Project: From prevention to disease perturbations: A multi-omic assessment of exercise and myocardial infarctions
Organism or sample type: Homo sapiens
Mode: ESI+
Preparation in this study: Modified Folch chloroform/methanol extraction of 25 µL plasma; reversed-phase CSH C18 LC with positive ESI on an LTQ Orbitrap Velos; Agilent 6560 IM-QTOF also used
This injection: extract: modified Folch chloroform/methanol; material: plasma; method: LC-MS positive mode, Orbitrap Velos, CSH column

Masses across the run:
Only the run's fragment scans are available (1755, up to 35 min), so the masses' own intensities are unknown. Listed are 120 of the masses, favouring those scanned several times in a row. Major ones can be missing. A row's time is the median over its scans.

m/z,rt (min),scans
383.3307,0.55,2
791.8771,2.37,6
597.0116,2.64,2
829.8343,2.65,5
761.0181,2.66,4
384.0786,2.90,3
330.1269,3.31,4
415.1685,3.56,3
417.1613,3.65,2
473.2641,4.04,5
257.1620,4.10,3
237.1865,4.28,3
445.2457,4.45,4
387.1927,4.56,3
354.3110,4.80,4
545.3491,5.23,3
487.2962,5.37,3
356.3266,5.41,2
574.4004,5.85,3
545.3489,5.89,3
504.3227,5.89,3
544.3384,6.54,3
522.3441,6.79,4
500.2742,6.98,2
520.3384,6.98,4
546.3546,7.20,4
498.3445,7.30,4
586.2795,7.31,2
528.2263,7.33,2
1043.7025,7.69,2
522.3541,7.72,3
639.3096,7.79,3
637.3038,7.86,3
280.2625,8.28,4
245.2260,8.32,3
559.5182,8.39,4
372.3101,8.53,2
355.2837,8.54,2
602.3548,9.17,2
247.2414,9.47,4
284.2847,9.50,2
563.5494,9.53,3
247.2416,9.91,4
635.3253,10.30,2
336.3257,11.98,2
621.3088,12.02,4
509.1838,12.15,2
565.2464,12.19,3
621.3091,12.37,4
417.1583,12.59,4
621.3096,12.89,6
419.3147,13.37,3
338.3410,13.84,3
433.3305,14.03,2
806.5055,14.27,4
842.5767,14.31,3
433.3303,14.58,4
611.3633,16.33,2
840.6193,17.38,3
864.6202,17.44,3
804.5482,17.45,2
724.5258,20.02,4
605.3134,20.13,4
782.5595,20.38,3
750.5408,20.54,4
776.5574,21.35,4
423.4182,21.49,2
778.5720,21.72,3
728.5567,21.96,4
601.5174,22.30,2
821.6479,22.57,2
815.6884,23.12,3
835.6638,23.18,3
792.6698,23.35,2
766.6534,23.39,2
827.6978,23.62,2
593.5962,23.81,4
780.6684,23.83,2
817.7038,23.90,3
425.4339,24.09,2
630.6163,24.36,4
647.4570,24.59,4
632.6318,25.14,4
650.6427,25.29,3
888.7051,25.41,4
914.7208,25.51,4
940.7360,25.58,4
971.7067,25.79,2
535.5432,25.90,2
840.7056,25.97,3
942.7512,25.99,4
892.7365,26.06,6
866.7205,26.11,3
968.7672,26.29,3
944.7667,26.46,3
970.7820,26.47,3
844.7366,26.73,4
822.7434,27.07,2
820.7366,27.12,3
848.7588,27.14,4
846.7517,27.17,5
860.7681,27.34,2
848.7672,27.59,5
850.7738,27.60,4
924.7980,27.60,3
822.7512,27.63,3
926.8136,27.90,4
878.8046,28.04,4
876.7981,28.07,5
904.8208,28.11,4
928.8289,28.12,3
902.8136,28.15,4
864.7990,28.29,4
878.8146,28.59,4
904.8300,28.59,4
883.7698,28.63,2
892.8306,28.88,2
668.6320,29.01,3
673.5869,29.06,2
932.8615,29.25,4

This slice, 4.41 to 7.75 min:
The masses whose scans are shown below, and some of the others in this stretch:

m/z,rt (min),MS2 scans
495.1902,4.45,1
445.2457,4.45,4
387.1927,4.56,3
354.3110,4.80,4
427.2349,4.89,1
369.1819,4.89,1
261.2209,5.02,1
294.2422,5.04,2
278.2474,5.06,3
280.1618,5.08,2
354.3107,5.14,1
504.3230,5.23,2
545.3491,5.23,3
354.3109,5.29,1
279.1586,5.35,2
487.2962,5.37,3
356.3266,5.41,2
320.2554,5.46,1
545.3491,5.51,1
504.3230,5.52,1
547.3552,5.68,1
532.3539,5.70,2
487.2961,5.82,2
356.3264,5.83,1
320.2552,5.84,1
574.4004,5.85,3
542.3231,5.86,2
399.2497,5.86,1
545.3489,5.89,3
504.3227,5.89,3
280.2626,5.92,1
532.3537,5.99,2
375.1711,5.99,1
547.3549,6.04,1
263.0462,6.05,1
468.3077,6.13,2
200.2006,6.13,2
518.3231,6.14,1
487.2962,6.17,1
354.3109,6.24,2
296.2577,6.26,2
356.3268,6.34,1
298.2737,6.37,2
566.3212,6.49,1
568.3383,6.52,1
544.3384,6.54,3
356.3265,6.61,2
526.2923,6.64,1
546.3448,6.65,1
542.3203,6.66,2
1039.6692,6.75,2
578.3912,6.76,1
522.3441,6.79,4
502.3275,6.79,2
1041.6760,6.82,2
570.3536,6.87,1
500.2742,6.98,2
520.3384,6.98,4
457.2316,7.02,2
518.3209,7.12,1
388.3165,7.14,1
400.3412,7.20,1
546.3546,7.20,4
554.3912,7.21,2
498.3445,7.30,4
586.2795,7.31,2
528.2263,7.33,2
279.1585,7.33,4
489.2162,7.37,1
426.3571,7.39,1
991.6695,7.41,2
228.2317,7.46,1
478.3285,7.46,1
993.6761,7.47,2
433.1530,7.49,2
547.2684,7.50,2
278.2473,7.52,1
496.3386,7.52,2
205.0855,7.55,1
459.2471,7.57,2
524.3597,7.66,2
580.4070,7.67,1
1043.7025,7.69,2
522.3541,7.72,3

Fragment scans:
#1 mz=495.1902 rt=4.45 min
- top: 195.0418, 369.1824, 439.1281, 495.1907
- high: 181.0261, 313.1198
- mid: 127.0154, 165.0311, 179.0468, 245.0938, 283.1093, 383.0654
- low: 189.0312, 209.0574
Neutral losses: C4H8 to 439.1281. Candidate ion formulas, none certain: C21H37O9P2+, score 0.55. The first would be C21H36O9P2 as [M+H]+. Under C21H37O9P2+: peaks explained: 439.1281 C17H29O9P2+, 383.0654 C13H21O9P2+, 369.1824 C19H30O5P+, 313.1198 C15H22O5P+, 283.1093 C14H20O4P+, 245.0938 C11H18O4P+, 195.0418 C6H12O5P+, 181.0261 C5H10O5P+, 179.0468 C6H12O4P+, 165.0311 C5H10O4P+, 127.0154 C2H8O4P+. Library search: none.

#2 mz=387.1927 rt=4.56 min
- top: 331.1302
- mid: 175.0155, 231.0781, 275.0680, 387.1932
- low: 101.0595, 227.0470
Neutral losses: C4H8 to 331.1302. Candidate ion formulas, none certain: C19H32O6P+, score 0.20. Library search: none.

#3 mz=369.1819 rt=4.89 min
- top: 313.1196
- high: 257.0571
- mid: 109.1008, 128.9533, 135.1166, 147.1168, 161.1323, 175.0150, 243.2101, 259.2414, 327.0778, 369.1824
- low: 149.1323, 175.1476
Neutral losses: C4H8 to 313.1196. Small ions: 161.1323 C12H17+, 147.1168 C11H15+, 135.1166 C10H15+. Candidate ion formulas, none certain: C19H30O5P+, score 0.34. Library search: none.

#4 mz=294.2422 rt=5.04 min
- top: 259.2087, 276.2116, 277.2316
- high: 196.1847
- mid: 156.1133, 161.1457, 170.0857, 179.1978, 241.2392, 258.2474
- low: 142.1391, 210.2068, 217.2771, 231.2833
Composition C18H32NO2+; not identified further. A better scan would help confirm this. Some main peaks are unassigned, so the spectrum may be mixed.

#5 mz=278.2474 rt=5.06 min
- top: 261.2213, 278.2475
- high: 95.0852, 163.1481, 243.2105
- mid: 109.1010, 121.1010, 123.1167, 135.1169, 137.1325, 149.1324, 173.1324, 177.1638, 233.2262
Composition C18H32NO+; not identified further.
Annotated peaks:
m/z 95.0852 C7H11+
m/z 109.1010 C8H13+
m/z 121.1010 C9H13+
m/z 123.1167 C9H15+
m/z 135.1169 C10H15+
m/z 137.1325 C10H17+
m/z 149.1324 C11H17+
m/z 163.1481 C12H19+
m/z 177.1638 C13H21+
m/z 233.2262 C17H29+
m/z 243.2105 C18H27+
m/z 261.2213 C18H29O+
m/z 278.2475 C18H32NO+ (precursor)

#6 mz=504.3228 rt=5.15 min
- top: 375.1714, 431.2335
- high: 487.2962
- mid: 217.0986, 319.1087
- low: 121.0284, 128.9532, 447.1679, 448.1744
Ion formula probably C29H47NO4P+.
Candidates for C29H43O4P [M+NH4]+, with the chance of each:
CC(C)(C)c1cc2c(c(C(C)(C)C)c1)OP(=O)(O)Oc1c(cc(C(C)(C)C)cc1C(C)(C)C)C2, p=0.47
other, p=0.53
Annotated peaks:
m/z 217.0986 C10H18O3P+
m/z 319.1087 C17H20O4P+
m/z 375.1714 C21H28O4P+
m/z 431.2335 C25H36O4P+
m/z 487.2962 C29H44O4P+

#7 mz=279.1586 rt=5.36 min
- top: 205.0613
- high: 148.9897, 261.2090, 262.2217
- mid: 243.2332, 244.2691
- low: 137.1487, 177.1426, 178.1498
Composition C16H23O4+; not identified further. A better scan would help confirm this. Some main peaks are unassigned, so the spectrum may be mixed.

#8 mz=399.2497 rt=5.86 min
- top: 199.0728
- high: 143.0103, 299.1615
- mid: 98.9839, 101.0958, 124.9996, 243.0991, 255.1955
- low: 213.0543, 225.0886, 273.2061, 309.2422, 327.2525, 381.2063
[M+H]+ of C18H39O7P. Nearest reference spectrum Tri(butoxyethyl)phosphate, CCCCOCCOP(=O)(OCCOCCCC)OCCOCCCC; the fit is partial, so an isomer is as likely. Compound class: Organic acids and derivatives / Organic phosphoric acids and derivatives.
Annotated peaks:
m/z 98.9839 H4O4P+
m/z 101.0958 C6H13O+
m/z 124.9996 C2H6O4P+
m/z 143.0103 C2H8O5P+
m/z 199.0728 C6H16O5P+
m/z 225.0886 C8H18O5P+
m/z 243.0991 C8H20O6P+
m/z 299.1615 C12H28O6P+

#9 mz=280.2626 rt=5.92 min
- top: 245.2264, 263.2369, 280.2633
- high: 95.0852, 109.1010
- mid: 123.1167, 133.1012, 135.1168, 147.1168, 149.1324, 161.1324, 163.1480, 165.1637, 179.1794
Composition C18H34NO+; not identified further.
Annotated peaks:
m/z 95.0852 C7H11+
m/z 109.1010 C8H13+
m/z 123.1167 C9H15+
m/z 133.1012 C10H13+
m/z 135.1168 C10H15+
m/z 147.1168 C11H15+
m/z 149.1324 C11H17+
m/z 163.1480 C12H19+
m/z 165.1637 C12H21+
m/z 179.1794 C13H23+
m/z 245.2264 C18H29+
m/z 263.2369 C18H31O+
m/z 280.2633 C18H34NO+ (precursor)

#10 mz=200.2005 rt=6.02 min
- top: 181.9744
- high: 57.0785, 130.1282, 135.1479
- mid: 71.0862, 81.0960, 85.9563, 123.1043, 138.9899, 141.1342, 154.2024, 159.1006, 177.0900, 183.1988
Ion formula probably C12H26NO+. A better scan would help confirm this. Some main peaks are unassigned, so the spectrum may be mixed.

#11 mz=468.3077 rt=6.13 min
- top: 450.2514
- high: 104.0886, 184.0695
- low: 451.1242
Composition C22H47NO7P+; not identified further. A better scan would help confirm this. Some main peaks are unassigned, so the spectrum may be mixed.

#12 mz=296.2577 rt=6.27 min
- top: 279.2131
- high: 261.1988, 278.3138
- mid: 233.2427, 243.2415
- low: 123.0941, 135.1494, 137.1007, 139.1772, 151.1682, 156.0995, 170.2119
Composition C18H34NO2+; not identified further. A better scan would help confirm this. Some main peaks are unassigned, so the spectrum may be mixed.

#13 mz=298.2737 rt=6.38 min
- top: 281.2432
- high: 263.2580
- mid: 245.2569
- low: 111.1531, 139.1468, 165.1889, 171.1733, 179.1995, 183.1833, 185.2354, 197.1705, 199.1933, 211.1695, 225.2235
Ion formula probably C18H36NO2+.

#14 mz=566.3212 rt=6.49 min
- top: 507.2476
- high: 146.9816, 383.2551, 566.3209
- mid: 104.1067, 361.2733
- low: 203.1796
Probably LPC 20:4, C28H50NO7P, as [M+Na]+.
Annotated peaks:
m/z 104.1067 C5H14NO+
m/z 146.9816 C2H5NaO4P+
m/z 361.2733 C23H37O3+
m/z 507.2476 C25H41NaO7P+
m/z 566.3209 C28H50NNaO7P+ (precursor)

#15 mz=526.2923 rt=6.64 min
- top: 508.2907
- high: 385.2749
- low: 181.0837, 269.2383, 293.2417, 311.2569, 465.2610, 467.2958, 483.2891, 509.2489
LPE 22:6, C27H44NO7P, [M+H]+; lysophosphatidylethanolamine by its class-specific fragments. The chain is known only by its carbons and double bonds.

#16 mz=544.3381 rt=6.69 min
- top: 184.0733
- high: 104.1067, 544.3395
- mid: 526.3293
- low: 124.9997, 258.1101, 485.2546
Appears at about the same time as scan 14, and the two masses fit one molecule, C28H50NO7P, as [M+Na]+ there and [M+H]+ here. lysophosphatidylcholine; LPC 20:4; C28H50NO7P; [M+H]+.
Annotated peaks:
m/z 104.1067 C5H14NO+
m/z 184.0733 C5H15NO4P+
m/z 526.3293 C28H49NO6P+
m/z 544.3395 C28H51NO7P+ (precursor)

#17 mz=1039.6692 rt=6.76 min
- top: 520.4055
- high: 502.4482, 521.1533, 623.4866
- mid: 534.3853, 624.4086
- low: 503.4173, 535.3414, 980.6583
Ion formula probably C52H101N2O14P2+. A better scan would help confirm this. Some main peaks are unassigned, so the spectrum may be mixed.

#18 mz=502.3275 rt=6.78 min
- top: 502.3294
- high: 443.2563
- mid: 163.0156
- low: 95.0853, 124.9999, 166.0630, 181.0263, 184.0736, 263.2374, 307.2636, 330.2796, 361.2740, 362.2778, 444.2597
Ion formula probably C26H49NO6P+.
Annotated peaks:
m/z 124.9999 C2H6O4P+
m/z 163.0156 C5H8O4P+
m/z 166.0630 C5H13NO3P+
m/z 181.0263 C5H10O5P+
m/z 184.0736 C5H15NO4P+
m/z 361.2740 C23H37O3+
m/z 443.2563 C23H40O6P+
m/z 502.3294 C26H49NO6P+ (precursor)

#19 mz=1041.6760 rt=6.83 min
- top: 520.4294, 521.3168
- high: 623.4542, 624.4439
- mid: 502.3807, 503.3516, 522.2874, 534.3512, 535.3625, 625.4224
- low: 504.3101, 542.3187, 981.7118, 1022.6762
Ion formula probably C52H101N2O14P2+. The selected precursor is its M+2 isotope peak.

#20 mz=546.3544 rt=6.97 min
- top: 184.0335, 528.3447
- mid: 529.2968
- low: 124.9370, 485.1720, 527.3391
Ion formula probably C28H53NO7P+. A better scan would help confirm this. Some main peaks are unassigned, so the spectrum may be mixed.

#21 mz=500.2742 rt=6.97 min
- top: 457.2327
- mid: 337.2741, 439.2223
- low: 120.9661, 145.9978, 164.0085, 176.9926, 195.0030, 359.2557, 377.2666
Tentatively the lipid LPE 18:2 (C23H44NO7P, [M+Na]+).
Annotated peaks:
m/z 337.2741 C21H37O3+
m/z 439.2223 C21H37NaO6P+
m/z 457.2327 C21H39NaO7P+

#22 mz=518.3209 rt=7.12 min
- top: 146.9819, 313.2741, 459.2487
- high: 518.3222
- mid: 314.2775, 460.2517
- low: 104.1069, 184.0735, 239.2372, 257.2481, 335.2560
Tentatively the lipid LPC 16:0 (C24H50NO7P, [M+Na]+).
Annotated peaks:
m/z 146.9819 C2H5NaO4P+
m/z 313.2741 C19H37O3+
m/z 459.2487 C21H41NaO7P+
m/z 518.3222 C24H50NNaO7P+ (precursor)

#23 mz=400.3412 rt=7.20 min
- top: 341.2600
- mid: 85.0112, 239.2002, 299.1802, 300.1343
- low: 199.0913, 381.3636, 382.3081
Composition C23H46NO4+; not identified further. Some main peaks are unassigned, so the spectrum may be mixed.

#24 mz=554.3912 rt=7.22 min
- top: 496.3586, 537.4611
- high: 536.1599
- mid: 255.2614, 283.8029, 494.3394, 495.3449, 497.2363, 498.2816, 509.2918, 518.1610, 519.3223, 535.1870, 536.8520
Ion formula probably C26H57N3O7P+. A better scan would help confirm this. Some main peaks are unassigned, so the spectrum may be mixed.

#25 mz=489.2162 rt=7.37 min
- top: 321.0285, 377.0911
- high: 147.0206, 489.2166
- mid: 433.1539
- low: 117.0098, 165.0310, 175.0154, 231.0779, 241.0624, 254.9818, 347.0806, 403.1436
Neutral losses: C4H8 to 433.1539. Candidate ion formulas, none certain: C23H39O7P2+, score 0.09. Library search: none.

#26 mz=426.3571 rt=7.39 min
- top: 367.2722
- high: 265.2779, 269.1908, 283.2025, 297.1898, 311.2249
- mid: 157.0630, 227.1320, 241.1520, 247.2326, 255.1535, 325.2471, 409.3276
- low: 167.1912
Composition C25H48NO4+; not identified further. A better scan would help confirm this.

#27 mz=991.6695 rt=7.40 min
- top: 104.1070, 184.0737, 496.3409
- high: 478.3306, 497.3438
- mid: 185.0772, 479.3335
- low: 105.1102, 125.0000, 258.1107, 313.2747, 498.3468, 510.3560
Composition C48H101N2O14P2+; not identified further. Class: Glycerophospholipids.
Annotated peaks:
m/z 104.1070 C5H14NO+
m/z 184.0737 C5H15NO4P+
m/z 478.3306 C31H44NO3+

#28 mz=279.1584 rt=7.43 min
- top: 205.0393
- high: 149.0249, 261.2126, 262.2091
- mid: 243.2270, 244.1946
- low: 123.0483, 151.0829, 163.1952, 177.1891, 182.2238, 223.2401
Composition C16H23O4+; not identified further. A better scan would help confirm this. Some main peaks are unassigned, so the spectrum may be mixed.

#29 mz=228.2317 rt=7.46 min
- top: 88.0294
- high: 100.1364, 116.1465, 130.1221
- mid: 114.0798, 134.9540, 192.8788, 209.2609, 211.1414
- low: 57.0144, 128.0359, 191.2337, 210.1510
Composition C14H30NO+; not identified further. A better scan would help confirm this.

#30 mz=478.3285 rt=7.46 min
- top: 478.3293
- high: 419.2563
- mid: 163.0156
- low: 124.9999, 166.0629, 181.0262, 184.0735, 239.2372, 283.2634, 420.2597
Composition C24H49NO6P+; not identified further. Class: Glycerophospholipids.
Annotated peaks:
m/z 124.9999 C2H6O4P+
m/z 163.0156 C5H8O4P+
m/z 181.0262 C5H10O5P+
m/z 184.0735 C5H15NO4P+
m/z 419.2563 C21H40O6P+
m/z 478.3293 C24H49NO6P+ (precursor)

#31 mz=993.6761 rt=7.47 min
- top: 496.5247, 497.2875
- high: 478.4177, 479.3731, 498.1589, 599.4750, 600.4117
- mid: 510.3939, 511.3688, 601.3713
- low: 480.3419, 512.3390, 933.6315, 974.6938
Composition C48H101N2O14P2+; not identified further. The selected precursor is its M+2 isotope peak.

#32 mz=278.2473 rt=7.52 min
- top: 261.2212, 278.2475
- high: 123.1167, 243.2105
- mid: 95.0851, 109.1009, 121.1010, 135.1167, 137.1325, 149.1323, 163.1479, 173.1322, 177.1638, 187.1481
Composition C18H32NO+; not identified further.
Annotated peaks:
m/z 95.0851 C7H11+
m/z 109.1009 C8H13+
m/z 121.1010 C9H13+
m/z 123.1167 C9H15+
m/z 135.1167 C10H15+
m/z 137.1325 C10H17+
m/z 149.1323 C11H17+
m/z 163.1479 C12H19+
m/z 177.1638 C13H21+
m/z 243.2105 C18H27+
m/z 261.2212 C18H29O+
m/z 278.2475 C18H32NO+ (precursor)

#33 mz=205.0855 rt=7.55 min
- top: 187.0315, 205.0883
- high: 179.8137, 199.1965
Ion formula probably C12H13O3+.

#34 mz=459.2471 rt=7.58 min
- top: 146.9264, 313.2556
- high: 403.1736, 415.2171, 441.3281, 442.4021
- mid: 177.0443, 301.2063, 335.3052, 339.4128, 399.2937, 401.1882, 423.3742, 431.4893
Ion formula probably C21H41NaO7P+. A better scan would help confirm this.

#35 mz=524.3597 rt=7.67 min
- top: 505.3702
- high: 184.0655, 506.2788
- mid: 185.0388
Ion formula probably C26H53NO7P+. The selected precursor is its M+2 isotope peak.

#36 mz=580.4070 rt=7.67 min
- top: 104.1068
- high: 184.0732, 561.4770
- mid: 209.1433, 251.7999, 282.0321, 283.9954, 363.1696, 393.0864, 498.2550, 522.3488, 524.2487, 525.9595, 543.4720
Ion formula probably C28H59N3O7P+. A better scan would help confirm this.
Annotated peaks:
m/z 104.1068 C5H14NO+
m/z 184.0732 C5H15NO4P+

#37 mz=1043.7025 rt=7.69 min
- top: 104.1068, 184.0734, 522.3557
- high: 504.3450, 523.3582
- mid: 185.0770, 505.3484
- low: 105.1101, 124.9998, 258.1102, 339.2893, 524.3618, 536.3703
Composition C52H105N2O14P2+; not identified further.
Annotated peaks:
m/z 104.1068 C5H14NO+
m/z 184.0734 C5H15NO4P+

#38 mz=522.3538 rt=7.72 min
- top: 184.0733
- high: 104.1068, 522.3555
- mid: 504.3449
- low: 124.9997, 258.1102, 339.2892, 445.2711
LPC 18:1, C26H52NO7P, [M+H]+; lysophosphatidylcholine by its class-specific fragments. The chain is known only by its carbons and double bonds.
Annotated peaks:
m/z 104.1068 C5H14NO+
m/z 184.0733 C5H15NO4P+
m/z 504.3449 C26H51NO6P+
m/z 522.3555 C26H53NO7P+ (precursor)

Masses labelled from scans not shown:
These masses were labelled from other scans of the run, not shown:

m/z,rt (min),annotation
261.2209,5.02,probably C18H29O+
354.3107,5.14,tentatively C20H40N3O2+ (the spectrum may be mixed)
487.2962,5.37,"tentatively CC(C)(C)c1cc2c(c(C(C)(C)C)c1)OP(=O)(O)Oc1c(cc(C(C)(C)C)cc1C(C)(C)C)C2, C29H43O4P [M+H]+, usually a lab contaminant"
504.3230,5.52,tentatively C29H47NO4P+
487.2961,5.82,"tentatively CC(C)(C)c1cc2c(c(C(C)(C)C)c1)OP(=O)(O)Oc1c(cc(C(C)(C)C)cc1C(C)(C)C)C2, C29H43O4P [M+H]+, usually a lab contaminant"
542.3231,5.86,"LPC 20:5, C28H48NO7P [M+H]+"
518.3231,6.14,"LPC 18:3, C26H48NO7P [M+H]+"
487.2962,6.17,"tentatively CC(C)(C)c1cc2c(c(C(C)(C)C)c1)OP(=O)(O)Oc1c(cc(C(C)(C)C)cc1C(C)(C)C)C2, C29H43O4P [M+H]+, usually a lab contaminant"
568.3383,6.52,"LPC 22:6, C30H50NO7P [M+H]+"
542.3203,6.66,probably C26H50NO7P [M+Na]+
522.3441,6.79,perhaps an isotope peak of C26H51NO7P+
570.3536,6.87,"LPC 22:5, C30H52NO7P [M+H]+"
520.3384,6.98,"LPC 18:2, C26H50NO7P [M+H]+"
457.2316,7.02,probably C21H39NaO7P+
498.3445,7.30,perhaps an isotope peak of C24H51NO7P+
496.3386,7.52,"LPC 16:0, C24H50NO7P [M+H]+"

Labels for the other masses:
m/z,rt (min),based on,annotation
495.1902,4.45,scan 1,unassigned
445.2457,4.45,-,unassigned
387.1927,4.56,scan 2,unassigned
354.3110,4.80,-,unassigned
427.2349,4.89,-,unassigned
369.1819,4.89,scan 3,unassigned
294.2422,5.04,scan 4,probably C18H32NO2+ (the spectrum may be mixed)
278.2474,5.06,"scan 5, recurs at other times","C18H32NO+ (perhaps background, or a peak's tail)"
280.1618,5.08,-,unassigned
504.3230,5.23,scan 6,tentatively C29H47NO4P+
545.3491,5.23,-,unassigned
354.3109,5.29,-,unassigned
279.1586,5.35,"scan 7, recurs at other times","probably C16H23O4+ (the spectrum may be mixed) (perhaps background, or a peak's tail)"
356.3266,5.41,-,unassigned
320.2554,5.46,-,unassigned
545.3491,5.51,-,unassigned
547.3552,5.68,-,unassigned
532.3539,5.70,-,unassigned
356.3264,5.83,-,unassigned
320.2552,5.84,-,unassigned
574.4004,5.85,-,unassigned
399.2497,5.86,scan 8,"tentatively Tri(butoxyethyl)phosphate or an isomer, C18H39O7P [M+H]+, usually a lab contaminant"
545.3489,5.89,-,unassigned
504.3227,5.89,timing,"probably [M+NH4]+ of the molecule that gives 487.2961 (C29H43O4P), usually a lab contaminant"
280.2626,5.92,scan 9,C18H34NO+
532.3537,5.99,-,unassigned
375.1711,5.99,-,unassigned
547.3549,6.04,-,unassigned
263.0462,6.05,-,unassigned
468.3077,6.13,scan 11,probably C22H47NO7P+ (the spectrum may be mixed)
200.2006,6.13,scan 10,tentatively C12H26NO+ (the spectrum may be mixed)
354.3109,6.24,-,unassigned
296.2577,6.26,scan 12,probably C18H34NO2+ (the spectrum may be mixed)
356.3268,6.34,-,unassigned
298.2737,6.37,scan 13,tentatively C18H36NO2+
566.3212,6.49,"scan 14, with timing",probably [M+Na]+ of the molecule that gives 544.3384 (LPC 20:4)
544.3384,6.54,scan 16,"LPC 20:4, C28H50NO7P [M+H]+"
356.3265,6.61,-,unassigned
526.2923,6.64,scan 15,"LPE 22:6, C27H44NO7P [M+H]+"
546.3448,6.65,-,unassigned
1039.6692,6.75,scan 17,tentatively C52H101N2O14P2+ (the spectrum may be mixed)
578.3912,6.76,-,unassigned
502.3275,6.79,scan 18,tentatively C26H49NO6P+
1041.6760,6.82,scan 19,perhaps an isotope peak of C52H101N2O14P2+
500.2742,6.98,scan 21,"tentatively LPE 18:2, C23H44NO7P [M+Na]+"
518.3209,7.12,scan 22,"tentatively LPC 16:0, C24H50NO7P [M+Na]+"
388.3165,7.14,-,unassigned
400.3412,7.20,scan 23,probably C23H46NO4+ (the spectrum may be mixed)
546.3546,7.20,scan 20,tentatively C28H53NO7P+ (the spectrum may be mixed)
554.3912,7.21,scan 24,tentatively C26H57N3O7P+ (the spectrum may be mixed)
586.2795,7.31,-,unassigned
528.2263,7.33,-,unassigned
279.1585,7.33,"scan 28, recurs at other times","probably C16H23O4+ (the spectrum may be mixed) (perhaps background, or a peak's tail)"
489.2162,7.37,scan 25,unassigned
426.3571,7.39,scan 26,probably C25H48NO4+
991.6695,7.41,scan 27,C48H101N2O14P2+
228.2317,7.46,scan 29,probably C14H30NO+
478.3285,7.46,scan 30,C24H49NO6P+
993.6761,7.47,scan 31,perhaps an isotope peak of C48H101N2O14P2+
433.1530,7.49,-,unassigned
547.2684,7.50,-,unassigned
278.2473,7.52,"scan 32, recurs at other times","C18H32NO+ (perhaps background, or a peak's tail)"
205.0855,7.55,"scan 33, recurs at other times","tentatively C12H13O3+ (perhaps background, or a peak's tail)"
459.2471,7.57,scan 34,tentatively C21H41NaO7P+
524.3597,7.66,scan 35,perhaps an isotope peak of C26H53NO7P+
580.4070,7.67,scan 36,tentatively C28H59N3O7P+
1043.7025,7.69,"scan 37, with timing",probably [2M+H]+ of the molecule that gives 522.3541 (LPC 18:1)
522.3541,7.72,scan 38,"LPC 18:1, C26H52NO7P [M+H]+"

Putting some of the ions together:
- At 5.82 min, 2 masses probably come from one molecule, tentatively CC(C)(C)c1cc2c(c(C(C)(C)C)c1)OP(=O)(O)Oc1c(cc(C(C)(C)C)cc1C(C)(C)C)C2 (C29H43O4P), usually a lab contaminant: 487.2961 [M+H]+ and 504.3227 [M+NH4]+.
- At 6.54 min, 2 masses probably come from one molecule, LPC 20:4 (C28H50NO7P): 544.3384 [M+H]+ and 566.3212 [M+Na]+.
- At 7.72 min, 2 masses probably come from one molecule, LPC 18:1 (C26H52NO7P): 522.3541 [M+H]+ and 1043.7025 [2M+H]+.